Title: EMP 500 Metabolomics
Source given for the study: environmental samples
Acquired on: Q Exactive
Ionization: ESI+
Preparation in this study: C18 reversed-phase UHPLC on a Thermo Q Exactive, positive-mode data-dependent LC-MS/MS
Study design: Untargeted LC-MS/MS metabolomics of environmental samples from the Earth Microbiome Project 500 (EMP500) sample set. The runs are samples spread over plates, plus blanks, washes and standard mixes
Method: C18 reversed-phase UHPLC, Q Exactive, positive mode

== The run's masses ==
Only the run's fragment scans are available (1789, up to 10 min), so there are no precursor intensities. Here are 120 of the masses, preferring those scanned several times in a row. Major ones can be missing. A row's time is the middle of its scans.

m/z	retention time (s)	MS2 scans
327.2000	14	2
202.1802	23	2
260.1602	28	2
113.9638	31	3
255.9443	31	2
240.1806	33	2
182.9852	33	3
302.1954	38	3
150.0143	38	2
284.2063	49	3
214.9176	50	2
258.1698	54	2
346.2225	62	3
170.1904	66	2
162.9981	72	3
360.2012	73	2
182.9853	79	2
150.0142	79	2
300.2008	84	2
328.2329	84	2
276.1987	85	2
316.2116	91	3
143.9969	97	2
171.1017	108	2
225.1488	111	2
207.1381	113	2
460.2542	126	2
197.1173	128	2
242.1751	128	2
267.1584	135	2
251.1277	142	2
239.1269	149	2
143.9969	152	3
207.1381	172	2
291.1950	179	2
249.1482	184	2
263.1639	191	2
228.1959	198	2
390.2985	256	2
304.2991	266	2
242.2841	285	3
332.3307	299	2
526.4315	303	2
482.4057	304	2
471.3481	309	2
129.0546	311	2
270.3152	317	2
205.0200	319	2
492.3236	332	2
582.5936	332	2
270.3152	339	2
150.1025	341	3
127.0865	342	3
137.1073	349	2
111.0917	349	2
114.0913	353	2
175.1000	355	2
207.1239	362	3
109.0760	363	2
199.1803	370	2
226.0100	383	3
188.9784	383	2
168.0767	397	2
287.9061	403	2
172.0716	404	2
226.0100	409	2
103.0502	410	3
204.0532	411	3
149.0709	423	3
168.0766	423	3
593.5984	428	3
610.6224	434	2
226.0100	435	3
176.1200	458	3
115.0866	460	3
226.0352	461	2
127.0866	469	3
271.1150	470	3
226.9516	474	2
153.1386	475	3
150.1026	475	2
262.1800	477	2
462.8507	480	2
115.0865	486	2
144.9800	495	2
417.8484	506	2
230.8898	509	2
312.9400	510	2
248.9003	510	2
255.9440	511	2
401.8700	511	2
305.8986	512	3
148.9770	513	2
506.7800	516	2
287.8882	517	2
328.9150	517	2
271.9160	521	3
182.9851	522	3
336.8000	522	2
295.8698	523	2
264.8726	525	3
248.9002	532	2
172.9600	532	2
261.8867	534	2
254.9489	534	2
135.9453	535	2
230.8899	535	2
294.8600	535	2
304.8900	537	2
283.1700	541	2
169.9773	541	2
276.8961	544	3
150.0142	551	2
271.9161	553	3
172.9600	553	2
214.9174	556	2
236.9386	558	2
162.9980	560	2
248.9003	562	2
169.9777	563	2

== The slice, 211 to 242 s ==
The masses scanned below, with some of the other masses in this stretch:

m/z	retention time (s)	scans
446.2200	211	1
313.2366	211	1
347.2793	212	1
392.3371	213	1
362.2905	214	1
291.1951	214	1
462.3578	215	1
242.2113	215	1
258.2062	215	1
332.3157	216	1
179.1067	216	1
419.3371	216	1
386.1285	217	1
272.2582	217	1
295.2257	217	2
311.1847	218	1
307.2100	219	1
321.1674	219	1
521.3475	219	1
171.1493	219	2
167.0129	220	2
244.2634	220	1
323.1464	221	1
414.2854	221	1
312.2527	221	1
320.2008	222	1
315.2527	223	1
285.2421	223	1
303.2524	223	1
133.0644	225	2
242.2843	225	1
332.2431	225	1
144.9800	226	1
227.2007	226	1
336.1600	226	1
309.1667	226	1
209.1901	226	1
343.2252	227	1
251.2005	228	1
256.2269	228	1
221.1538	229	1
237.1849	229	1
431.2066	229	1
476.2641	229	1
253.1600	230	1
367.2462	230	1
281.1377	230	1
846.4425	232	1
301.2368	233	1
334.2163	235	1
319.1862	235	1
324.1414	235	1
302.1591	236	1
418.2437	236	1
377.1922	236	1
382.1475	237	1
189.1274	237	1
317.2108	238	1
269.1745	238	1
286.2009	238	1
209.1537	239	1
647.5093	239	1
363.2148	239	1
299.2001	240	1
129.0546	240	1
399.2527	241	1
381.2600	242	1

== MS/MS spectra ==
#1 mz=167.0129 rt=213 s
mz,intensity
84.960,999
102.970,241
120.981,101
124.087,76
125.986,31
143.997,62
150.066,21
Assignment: Reads as inorganic or metal-containing ion.

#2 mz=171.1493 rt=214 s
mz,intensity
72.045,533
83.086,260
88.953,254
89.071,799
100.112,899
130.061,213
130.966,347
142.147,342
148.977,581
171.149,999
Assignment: C9H19N2O+; most likely C9H18N2O as [M+H]+. No structure assigned.
Possible structures for C9H18N2O [M+H]+ (probability):
- 3-Cyclohexyl-1,1-dimethylurea, CN(C)C(=O)NC1CCCCC1, p=32%
- 1-Cyclohexyl-3-ethylurea, CCNC(=O)NC1CCCCC1, p=4%
- not listed, p=64%
Assigned peaks:
- 171.149 precursor
- 100.112 C6H14N+ (loss of C3H5NO)
- 89.071 C3H9N2O+ (loss of C6H10)
- 83.086 C6H11+ (loss of C3H8N2O)
- 72.045 C3H6NO+ (loss of C6H13N)

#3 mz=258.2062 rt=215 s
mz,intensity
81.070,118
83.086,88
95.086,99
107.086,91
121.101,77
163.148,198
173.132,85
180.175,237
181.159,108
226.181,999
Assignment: C14H28NO3+; most likely C14H27NO3 as [M+H]+. No structure assigned. Class: Fatty Acyls.
Possible structures for C14H27NO3 [M+H]+ (probability):
- COC(=O)CCCCCCCCCCCC(N)=O (in silico), p=9%
- 14-amino-14-oxotetradecanoic acid, NC(=O)CCCCCCCCCCCCC(=O)O (in silico), p=3%
- not listed, p=88%
Assigned peaks:
- 226.181 C13H24NO2+ (loss of CH4O)
- 181.159 C12H21O+ (loss of C2H7NO2)
- 180.175 C12H22N+ (loss of C2H6O3)
- 173.132 C13H17+
- 163.148 C12H19+
- 121.101 C9H13+
- 107.086 C8H11+
- 95.086 C7H11+
- 83.086 C6H11+
- 81.070 C6H9+

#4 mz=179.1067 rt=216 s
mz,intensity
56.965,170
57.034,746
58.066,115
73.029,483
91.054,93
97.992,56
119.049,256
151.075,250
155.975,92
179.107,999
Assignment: C11H15O2+; most likely C11H14O2 as [M+H]+. No structure assigned.
Assigned peaks:
- 179.107 precursor
- 151.075 C9H11O2+ (loss of C2H4)
- 119.049 C8H7O+ (loss of C3H8O)
- 91.054 C7H7+ (loss of C4H8O2)
- 73.029 C3H5O2+
- 57.034 C3H5O+

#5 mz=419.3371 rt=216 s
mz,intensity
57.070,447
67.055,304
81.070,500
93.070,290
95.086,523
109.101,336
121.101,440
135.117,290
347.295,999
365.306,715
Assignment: Best ion formula, uncertain: C23H47O6+. This ion alone may not settle the call.
Assigned peaks:
- 365.306 C23H41O3+ (loss of 3 H2O)
- 347.295 C23H39O2+
- 135.117 C10H15+
- 121.101 C9H13+
- 109.101 C8H13+
- 95.086 C7H11+
- 93.070 C7H9+
- 81.070 C6H9+
- 67.055 C5H7+
- 57.070 C4H9+

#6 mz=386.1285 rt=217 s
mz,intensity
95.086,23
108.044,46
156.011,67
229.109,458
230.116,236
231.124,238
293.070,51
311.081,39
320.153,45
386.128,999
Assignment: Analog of Sulfapyrazole (Cc1cc(NS(=O)(=O)c2ccc(N)cc2)n(-c2ccccc2)n1); mass difference +57.0215, +C2H3NO. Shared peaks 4, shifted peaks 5. Formula C18H19N5O3S, [M+H]+. The formula is firmer than the structure.
Assigned peaks:
- 386.128 precursor
- 293.070 C12H13N4O3S+ (loss of C6H7N)
- 231.124 C12H15N4O+
- 230.116 C12H14N4O+•
- 229.109 C12H13N4O+
- 156.011 C6H6NO2S+
- 108.044 C6H6NO+

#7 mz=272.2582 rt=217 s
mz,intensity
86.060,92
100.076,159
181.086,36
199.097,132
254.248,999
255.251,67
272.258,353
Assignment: C16H34NO2+; most likely C16H33NO2 as [M+H]+. No structure assigned.
Possible structures for C16H33NO2 [M+H]+ (probability):
- CCCCCCCCCCCCN1CCOC(O)C1 (in silico), p=11%
- not listed, p=89%
Assigned peaks:
- 272.258 precursor
- 254.248 C16H32NO+ (loss of H2O)
- 100.076 C5H10NO+
- 86.060 C4H8NO+

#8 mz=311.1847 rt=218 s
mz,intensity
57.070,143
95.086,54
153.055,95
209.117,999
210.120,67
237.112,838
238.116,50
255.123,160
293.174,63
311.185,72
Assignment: C17H27O5+; most likely C17H26O5 as [M+H]+. No structure assigned.
Assigned peaks:
- 311.185 precursor
- 293.174 C17H25O4+ (loss of H2O)
- 255.123 C13H19O5+ (loss of C4H8)
- 237.112 C13H17O4+ (loss of C4H10O)
- 209.117 C12H17O3+
- 153.055 C8H9O3+
- 95.086 C7H11+
- 57.070 C4H9+

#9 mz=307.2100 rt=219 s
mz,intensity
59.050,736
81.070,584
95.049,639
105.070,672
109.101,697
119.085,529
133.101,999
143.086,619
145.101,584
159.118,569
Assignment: C19H31OS+; most likely C19H30OS as [M+H]+. No structure assigned.
Possible structures for C19H30OS [M+H]+ (probability):
- Epitiostanol, CC12CCC3C(CCC4CC5SC5CC43C)C1CCC2O, p=47%
- not listed, p=53%
Assigned peaks:
- 159.118 C12H15+
- 145.101 C11H13+
- 143.086 C11H11+
- 133.101 C10H13+
- 119.085 C9H11+
- 109.101 C8H13+
- 105.070 C8H9+
- 95.049 C6H7O+
- 81.070 C6H9+
- 59.050 C3H7O+

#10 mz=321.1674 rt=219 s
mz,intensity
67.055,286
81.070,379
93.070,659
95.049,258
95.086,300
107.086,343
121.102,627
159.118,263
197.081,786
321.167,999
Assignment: C16H26NaO5+; most likely C16H26O5 as [M+Na]+. No structure assigned. This scan alone may not settle the call.
Possible structures for C16H26O5 [M+Na]+ (probability):
- CC1CCC2C(C)C(O)OC3OC4(C)CCC1C32COO4, p=8%
- Artemether, COC1OC2OC3(C)CCC4C(C)CCC(C1C)C24OO3, p=5%
- not listed, p=87%
Assigned peaks:
- 321.167 precursor
- 197.081 C10H13O4+
- 159.118 C12H15+
- 121.102 C9H13+
- 107.086 C8H11+
- 95.086 C7H11+
- 95.049 C6H7O+
- 93.070 C7H9+
- 81.070 C6H9+
- 67.055 C5H7+

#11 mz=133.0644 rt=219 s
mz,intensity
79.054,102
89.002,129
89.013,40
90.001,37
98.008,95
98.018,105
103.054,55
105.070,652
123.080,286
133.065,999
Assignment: C9H9O+; most likely C9H10O2 as [M+H-H2O]+. No structure assigned. This scan alone may not settle the call.
Possible structures for C9H10O2 [M+H-H2O]+ (probability):
- 2,4-dimethylbenzoic acid, Cc1ccc(C(=O)O)c(C)c1, p=6%
- 3,4-Dimethylbenzoic acid, Cc1ccc(C(=O)O)cc1C, p=6%
- 3,5-dimethylbenzoic acid, Cc1cc(C)cc(C(=O)O)c1, p=5%
- not listed, p=83%
Assigned peaks:
- 133.065 precursor
- 105.070 C8H9+ (loss of CO)
- 103.054 C8H7+ (loss of CH2O)
- 79.054 C6H7+ (loss of C3H2O)

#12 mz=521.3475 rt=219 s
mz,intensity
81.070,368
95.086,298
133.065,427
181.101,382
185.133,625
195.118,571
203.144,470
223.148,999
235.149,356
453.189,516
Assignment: Best ion formula, uncertain: C30H49O7+.
Possible structures for C30H48O7 [M+H]+ (probability):
- Ecdysterone 20,22-monoacetonide, CC(C)(O)CCC1OC(C)(C)OC1(C)C1CCC2(O)C3=CC(=O)C4CC(O)C(O)CC4(C)C3CCC12C, p=33%
- not listed, p=67%
Assigned peaks:
- 235.149 C18H19+
- 223.148 C17H19+
- 203.144 C14H19O+
- 195.118 C15H15+
- 185.133 C14H17+
- 181.101 C14H13+
- 133.065 C9H9O+
- 95.086 C7H11+
- 81.070 C6H9+

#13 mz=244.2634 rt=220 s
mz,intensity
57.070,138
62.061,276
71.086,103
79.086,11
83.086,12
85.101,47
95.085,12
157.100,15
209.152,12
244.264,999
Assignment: Composition C15H34NO+; not identified further.
Assigned peaks:
- 244.264 precursor
- 95.085 C7H11+
- 85.101 C6H13+
- 83.086 C6H11+
- 71.086 C5H11+
- 62.061 C2H8NO+
- 57.070 C4H9+

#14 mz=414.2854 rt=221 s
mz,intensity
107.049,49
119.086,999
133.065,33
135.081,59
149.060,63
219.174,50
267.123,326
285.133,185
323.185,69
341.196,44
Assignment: Tentatively CC(C)(C)c1cc(CCC(=O)OCC(CO)(CO)CO)cc(C(C)(C)C)c1O (C22H36O6, [M+NH4]+).
Possible structures for C22H36O6 [M+NH4]+ (probability):
- CC(C)(C)c1cc(CCC(=O)OCC(CO)(CO)CO)cc(C(C)(C)C)c1O, p=64%
- not listed, p=36%
Assigned peaks:
- 341.196 C18H29O6+ (loss of C4H11N)
- 285.133 C14H21O6+
- 219.174 C15H23O+
- 149.060 C9H9O2+
- 135.081 C9H11O+
- 119.086 C9H11+
- 107.049 C7H7O+

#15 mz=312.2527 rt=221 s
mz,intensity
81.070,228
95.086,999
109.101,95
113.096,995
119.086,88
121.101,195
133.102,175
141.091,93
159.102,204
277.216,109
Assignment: Composition C18H34NO3+; not identified further.
Assigned peaks:
- 277.216 C18H29O2+ (loss of H2O + NH3)
- 159.102 C8H15O3+
- 141.091 C8H13O2+
- 133.102 C10H13+
- 121.101 C9H13+
- 119.086 C9H11+
- 113.096 C7H13O+
- 109.101 C8H13+
- 95.086 C7H11+
- 81.070 C6H9+

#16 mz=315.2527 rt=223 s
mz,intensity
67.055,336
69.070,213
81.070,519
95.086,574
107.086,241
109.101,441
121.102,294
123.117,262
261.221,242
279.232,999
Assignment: Tentatively the lipid FA 18:1;O2 (C18H34O4, [M+H]+).
Assigned peaks:
- 279.232 C18H31O2+ (loss of 2 H2O)
- 261.221 C18H29O+ (loss of 3 H2O)
- 123.117 C9H15+
- 121.102 C9H13+
- 109.101 C8H13+
- 107.086 C8H11+
- 95.086 C7H11+
- 81.070 C6H9+
- 69.070 C5H9+
- 67.055 C5H7+

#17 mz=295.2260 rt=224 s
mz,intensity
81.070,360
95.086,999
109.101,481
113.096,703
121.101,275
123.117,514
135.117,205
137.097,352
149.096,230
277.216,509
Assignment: Composition C18H31O3+; not identified further.
Assigned peaks:
- 277.216 C18H29O2+ (loss of H2O)
- 149.096 C10H13O+
- 137.097 C9H13O+
- 135.117 C10H15+
- 123.117 C9H15+
- 121.101 C9H13+
- 113.096 C7H13O+
- 109.101 C8H13+
- 95.086 C7H11+
- 81.070 C6H9+

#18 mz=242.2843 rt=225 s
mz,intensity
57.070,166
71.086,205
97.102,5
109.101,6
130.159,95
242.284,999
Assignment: Composition C16H36N+; not identified further. Class: Organonitrogen compounds.
Assigned peaks:
- 242.284 precursor
- 130.159 C8H20N+
- 71.086 C5H11+
- 57.070 C4H9+

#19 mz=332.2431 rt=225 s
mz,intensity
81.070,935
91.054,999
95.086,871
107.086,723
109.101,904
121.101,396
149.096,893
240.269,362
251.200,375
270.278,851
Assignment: Composition C17H34NO5+; not identified further. This scan alone may not settle the call.
Assigned peaks:
- 251.200 C16H27O2+
- 149.096 C10H13O+
- 121.101 C9H13+
- 109.101 C8H13+
- 107.086 C8H11+
- 95.086 C7H11+
- 91.054 C7H7+
- 81.070 C6H9+

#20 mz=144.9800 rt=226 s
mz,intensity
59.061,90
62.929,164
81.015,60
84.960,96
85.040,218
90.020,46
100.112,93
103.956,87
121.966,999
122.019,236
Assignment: Not annotated.

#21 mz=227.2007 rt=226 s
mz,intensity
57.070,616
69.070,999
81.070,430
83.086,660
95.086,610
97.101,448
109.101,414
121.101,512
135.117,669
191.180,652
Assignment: Composition C14H27O2+; not identified further.
Assigned peaks:
- 191.180 C14H23+ (loss of 2 H2O)
- 121.101 C9H13+
- 109.101 C8H13+
- 97.101 C7H13+
- 95.086 C7H11+
- 83.086 C6H11+
- 81.070 C6H9+
- 69.070 C5H9+
- 57.070 C4H9+

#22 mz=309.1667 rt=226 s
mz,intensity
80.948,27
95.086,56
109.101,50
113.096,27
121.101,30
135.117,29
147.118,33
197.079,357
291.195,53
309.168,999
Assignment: Best ion formula, uncertain: C15H26NaO5+. The call may need more than this one scan.
Assigned peaks:
- 309.168 precursor
- 197.079 C8H14NaO4+
- 147.118 C11H15+
- 135.117 C10H15+
- 121.101 C9H13+
- 113.096 C7H13O+
- 109.101 C8H13+
- 95.086 C7H11+

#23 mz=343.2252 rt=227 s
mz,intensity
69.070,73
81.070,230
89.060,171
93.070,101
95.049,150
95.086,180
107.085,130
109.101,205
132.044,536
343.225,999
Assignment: Small ions: 109.101 C8H13+, 107.085 C8H11+, 95.086 C7H11+, 95.049 C6H7O+, 93.070 C7H9+, 89.060 C4H9O2+, 81.070 C6H9+, 69.070 C5H9+.

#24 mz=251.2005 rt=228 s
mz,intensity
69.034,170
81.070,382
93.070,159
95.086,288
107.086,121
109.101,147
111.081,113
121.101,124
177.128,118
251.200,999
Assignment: Composition C16H27O2+; not identified further. Class: Fatty Acyls.
Assigned peaks:
- 251.200 precursor
- 177.128 C12H17O+ (loss of C4H10O)
- 121.101 C9H13+
- 111.081 C7H11O+
- 109.101 C8H13+
- 107.086 C8H11+
- 95.086 C7H11+
- 93.070 C7H9+
- 81.070 C6H9+
- 69.034 C4H5O+

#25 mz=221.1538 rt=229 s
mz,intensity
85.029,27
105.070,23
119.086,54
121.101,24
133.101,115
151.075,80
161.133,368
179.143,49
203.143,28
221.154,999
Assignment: Composition C14H21O2+; not identified further.
Assigned peaks:
- 221.154 precursor
- 203.143 C14H19O+ (loss of H2O)
- 179.143 C12H19O+ (loss of C2H2O)
- 161.133 C12H17+ (loss of C2H4O2)
- 151.075 C9H11O2+ (loss of C5H10)
- 133.101 C10H13+ (loss of C4H8O2)
- 121.101 C9H13+
- 119.086 C9H11+
- 105.070 C8H9+
- 85.029 C4H5O2+

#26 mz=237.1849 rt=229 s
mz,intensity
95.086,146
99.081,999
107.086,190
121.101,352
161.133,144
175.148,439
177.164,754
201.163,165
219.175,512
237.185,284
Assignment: Composition C15H25O2+; not identified further.
Assigned peaks:
- 237.185 precursor
- 219.175 C15H23O+ (loss of H2O)
- 201.163 C15H21+ (loss of 2 H2O)
- 177.164 C13H21+ (loss of C2H4O2)
- 175.148 C13H19+ (loss of C2H6O2)
- 161.133 C12H17+ (loss of C3H8O2)
- 121.101 C9H13+
- 107.086 C8H11+
- 99.081 C6H11O+
- 95.086 C7H11+

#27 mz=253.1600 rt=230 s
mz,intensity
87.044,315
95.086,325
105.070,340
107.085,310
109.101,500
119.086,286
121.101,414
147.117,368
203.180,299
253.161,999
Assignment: Small ions: 147.117 C11H15+, 121.101 C9H13+, 119.086 C9H11+, 109.101 C8H13+, 107.085 C8H11+, 105.070 C8H9+, 95.086 C7H11+.

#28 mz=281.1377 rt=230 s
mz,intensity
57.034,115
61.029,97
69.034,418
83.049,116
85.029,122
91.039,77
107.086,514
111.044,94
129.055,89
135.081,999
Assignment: Composition C15H21O5+; not identified further.
Possible structures for C15H22O6 [M+H-H2O]+ (probability):
- Cc1ccc(C2OC(CO)C(O)C(C(O)CO)O2)cc1C, p=27%
- Cc1ccc(C2OCC(O)C(C(O)C(O)CO)O2)cc1C, p=9%
- Cc1ccc(C2OCC(O)C(C(O)C(O)CO)O2)c(C)c1, p=7%
- not listed, p=57%
Assigned peaks:
- 135.081 C9H11O+
- 129.055 C6H9O3+
- 111.044 C6H7O2+
- 107.086 C8H11+
- 91.039 C3H7O3+
- 85.029 C4H5O2+
- 83.049 C5H7O+
- 69.034 C4H5O+
- 61.029 C2H5O2+
- 57.034 C3H5O+

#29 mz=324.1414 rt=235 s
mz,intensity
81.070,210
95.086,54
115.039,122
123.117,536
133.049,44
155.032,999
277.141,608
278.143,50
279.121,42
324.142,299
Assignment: C14H23NNaO6+; most likely C14H23NO6 as [M+Na]+. No structure assigned. Class: Fatty Acyls.
Assigned peaks:
- 324.142 precursor
- 279.121 C13H20NaO5+ (loss of CH3NO)
- 155.032 C5H8NaO4+
- 133.049 C5H9O4+
- 123.117 C9H15+
- 115.039 C5H7O3+
- 95.086 C7H11+
- 81.070 C6H9+

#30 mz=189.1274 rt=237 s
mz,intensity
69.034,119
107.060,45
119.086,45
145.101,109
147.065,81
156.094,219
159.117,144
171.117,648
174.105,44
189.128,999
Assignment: Composition C13H17O+; not identified further.
Assigned peaks:
- 189.128 precursor
- 171.117 C13H15+ (loss of H2O)
- 159.117 C12H15+ (loss of CH2O)
- 156.094 C12H12+•
- 145.101 C11H13+ (loss of C2H4O)
- 119.086 C9H11+ (loss of C4H6O)
- 69.034 C4H5O+

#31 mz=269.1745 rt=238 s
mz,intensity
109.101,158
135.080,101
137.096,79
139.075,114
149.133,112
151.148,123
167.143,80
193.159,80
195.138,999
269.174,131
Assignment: C15H25O4+; most likely C15H24O4 as [M+H]+. No structure assigned.
Assigned peaks:
- 269.174 precursor
- 195.138 C12H19O2+ (loss of C3H6O2)
- 193.159 C13H21O+ (loss of C2H4O3)
- 167.143 C11H19O+
- 151.148 C11H19+
- 149.133 C11H17+
- 139.075 C8H11O2+
- 137.096 C9H13O+
- 135.080 C9H11O+
- 109.101 C8H13+

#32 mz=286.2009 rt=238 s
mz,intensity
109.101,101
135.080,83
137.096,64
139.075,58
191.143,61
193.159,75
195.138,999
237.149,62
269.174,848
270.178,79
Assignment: Comes out with scan 31, and the two masses fit one molecule, C15H24O4, as [M+H]+ there and [M+NH4]+ here. So this ion is probably C15H28NO4+.
Assigned peaks:
- 269.174 C15H25O4+ (loss of NH3)
- 237.149 C14H21O3+
- 195.138 C12H19O2+ (loss of C3H9NO2)
- 193.159 C13H21O+ (loss of C2H7NO3)
- 191.143 C13H19O+
- 139.075 C8H11O2+
- 137.096 C9H13O+
- 135.080 C9H11O+
- 109.101 C8H13+

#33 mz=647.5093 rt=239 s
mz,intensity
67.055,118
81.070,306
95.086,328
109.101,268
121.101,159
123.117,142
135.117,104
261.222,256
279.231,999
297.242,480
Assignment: Best ion formula, uncertain: C36H71O9+. This ion alone may not settle the call.
Assigned peaks:
- 297.242 C18H33O3+
- 279.231 C18H31O2+
- 261.222 C18H29O+
- 135.117 C10H15+
- 123.117 C9H15+
- 121.101 C9H13+
- 109.101 C8H13+
- 95.086 C7H11+
- 81.070 C6H9+
- 67.055 C5H7+

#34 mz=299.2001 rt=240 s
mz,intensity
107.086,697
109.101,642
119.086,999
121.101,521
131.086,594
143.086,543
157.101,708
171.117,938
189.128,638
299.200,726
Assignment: Composition C20H27O2+; not identified further.
Assigned peaks:
- 299.200 precursor
- 189.128 C13H17O+
- 171.117 C13H15+
- 157.101 C12H13+
- 143.086 C11H11+
- 131.086 C10H11+
- 121.101 C9H13+
- 119.086 C9H11+
- 109.101 C8H13+
- 107.086 C8H11+

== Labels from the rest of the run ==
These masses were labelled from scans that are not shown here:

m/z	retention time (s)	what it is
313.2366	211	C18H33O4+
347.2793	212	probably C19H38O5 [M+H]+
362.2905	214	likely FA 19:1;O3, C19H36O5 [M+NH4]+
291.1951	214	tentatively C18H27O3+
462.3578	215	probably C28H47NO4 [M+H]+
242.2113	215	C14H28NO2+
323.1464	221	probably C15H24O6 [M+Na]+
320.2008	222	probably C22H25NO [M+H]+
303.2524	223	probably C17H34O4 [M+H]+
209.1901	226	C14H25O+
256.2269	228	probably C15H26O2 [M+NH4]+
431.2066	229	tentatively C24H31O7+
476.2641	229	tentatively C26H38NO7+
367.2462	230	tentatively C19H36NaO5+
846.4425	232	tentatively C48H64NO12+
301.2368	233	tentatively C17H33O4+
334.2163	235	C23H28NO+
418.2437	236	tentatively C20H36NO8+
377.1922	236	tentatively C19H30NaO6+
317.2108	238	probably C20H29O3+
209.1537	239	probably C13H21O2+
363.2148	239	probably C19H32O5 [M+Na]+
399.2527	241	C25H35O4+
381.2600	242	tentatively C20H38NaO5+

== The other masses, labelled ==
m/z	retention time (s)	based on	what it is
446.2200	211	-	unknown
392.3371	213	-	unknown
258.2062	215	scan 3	probably C14H27NO3 [M+H]+
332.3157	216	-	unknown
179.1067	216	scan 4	probably C11H14O2 [M+H]+
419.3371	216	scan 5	tentatively C23H47O6+
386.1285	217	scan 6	probably C18H19N5O3S [M+H]+
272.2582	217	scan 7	probably C16H33NO2 [M+H]+
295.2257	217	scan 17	C18H31O3+
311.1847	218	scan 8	probably C17H26O5 [M+H]+
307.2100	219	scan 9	probably C19H30OS [M+H]+
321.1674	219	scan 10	probably C16H26O5 [M+Na]+
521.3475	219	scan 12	tentatively C30H49O7+
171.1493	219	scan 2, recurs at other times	probably C9H18N2O [M+H]+ (perhaps background, or a peak's tail)
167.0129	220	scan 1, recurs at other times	probably an inorganic or metal-containing ion (perhaps background, or a peak's tail)
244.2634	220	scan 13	C15H34NO+
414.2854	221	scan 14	tentatively CC(C)(C)c1cc(CCC(=O)OCC(CO)(CO)CO)cc(C(C)(C)C)c1O, C22H36O6 [M+NH4]+, usually a lab contaminant
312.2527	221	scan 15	C18H34NO3+
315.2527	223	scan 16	tentatively FA 18:1;O2, C18H34O4 [M+H]+
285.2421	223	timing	probably [M+H-H2O]+ of the molecule that gives 303.2524 (C17H34O4)
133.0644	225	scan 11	probably C9H10O2 [M+H-H2O]+
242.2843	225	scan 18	C16H36N+
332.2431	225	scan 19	probably C17H34NO5+
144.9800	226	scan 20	unknown
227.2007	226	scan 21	C14H27O2+
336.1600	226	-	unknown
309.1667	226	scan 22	tentatively C15H26NaO5+
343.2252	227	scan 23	unknown
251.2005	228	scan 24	C16H27O2+
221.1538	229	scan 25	C14H21O2+
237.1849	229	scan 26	C15H25O2+
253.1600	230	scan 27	unknown
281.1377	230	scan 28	C15H21O5+
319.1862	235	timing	probably [M+NH4]+ of the molecule that gives 324.1414 (C14H23NO6)
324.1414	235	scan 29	probably C14H23NO6 [M+Na]+
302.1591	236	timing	probably [M+H]+ of the molecule that gives 324.1414 (C14H23NO6)
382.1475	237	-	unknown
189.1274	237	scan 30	C13H17O+
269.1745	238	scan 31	probably C15H24O4 [M+H]+
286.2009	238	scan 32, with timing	probably [M+NH4]+ of the molecule that gives 269.1745 (C15H24O4)
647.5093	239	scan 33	tentatively C36H71O9+
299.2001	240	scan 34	C20H27O2+
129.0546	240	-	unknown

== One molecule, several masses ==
- At 223 s, 2 masses probably come from one molecule, C17H34O4: 303.2524 [M+H]+ and 285.2421 [M+H-H2O]+.
- At 235 s, 3 masses probably come from one molecule, C14H23NO6: 324.1414 [M+Na]+, 302.1591 [M+H]+ and 319.1862 [M+NH4]+.
- At 238 s, 2 masses probably come from one molecule, C15H24O4: 269.1745 [M+H]+ and 286.2009 [M+NH4]+.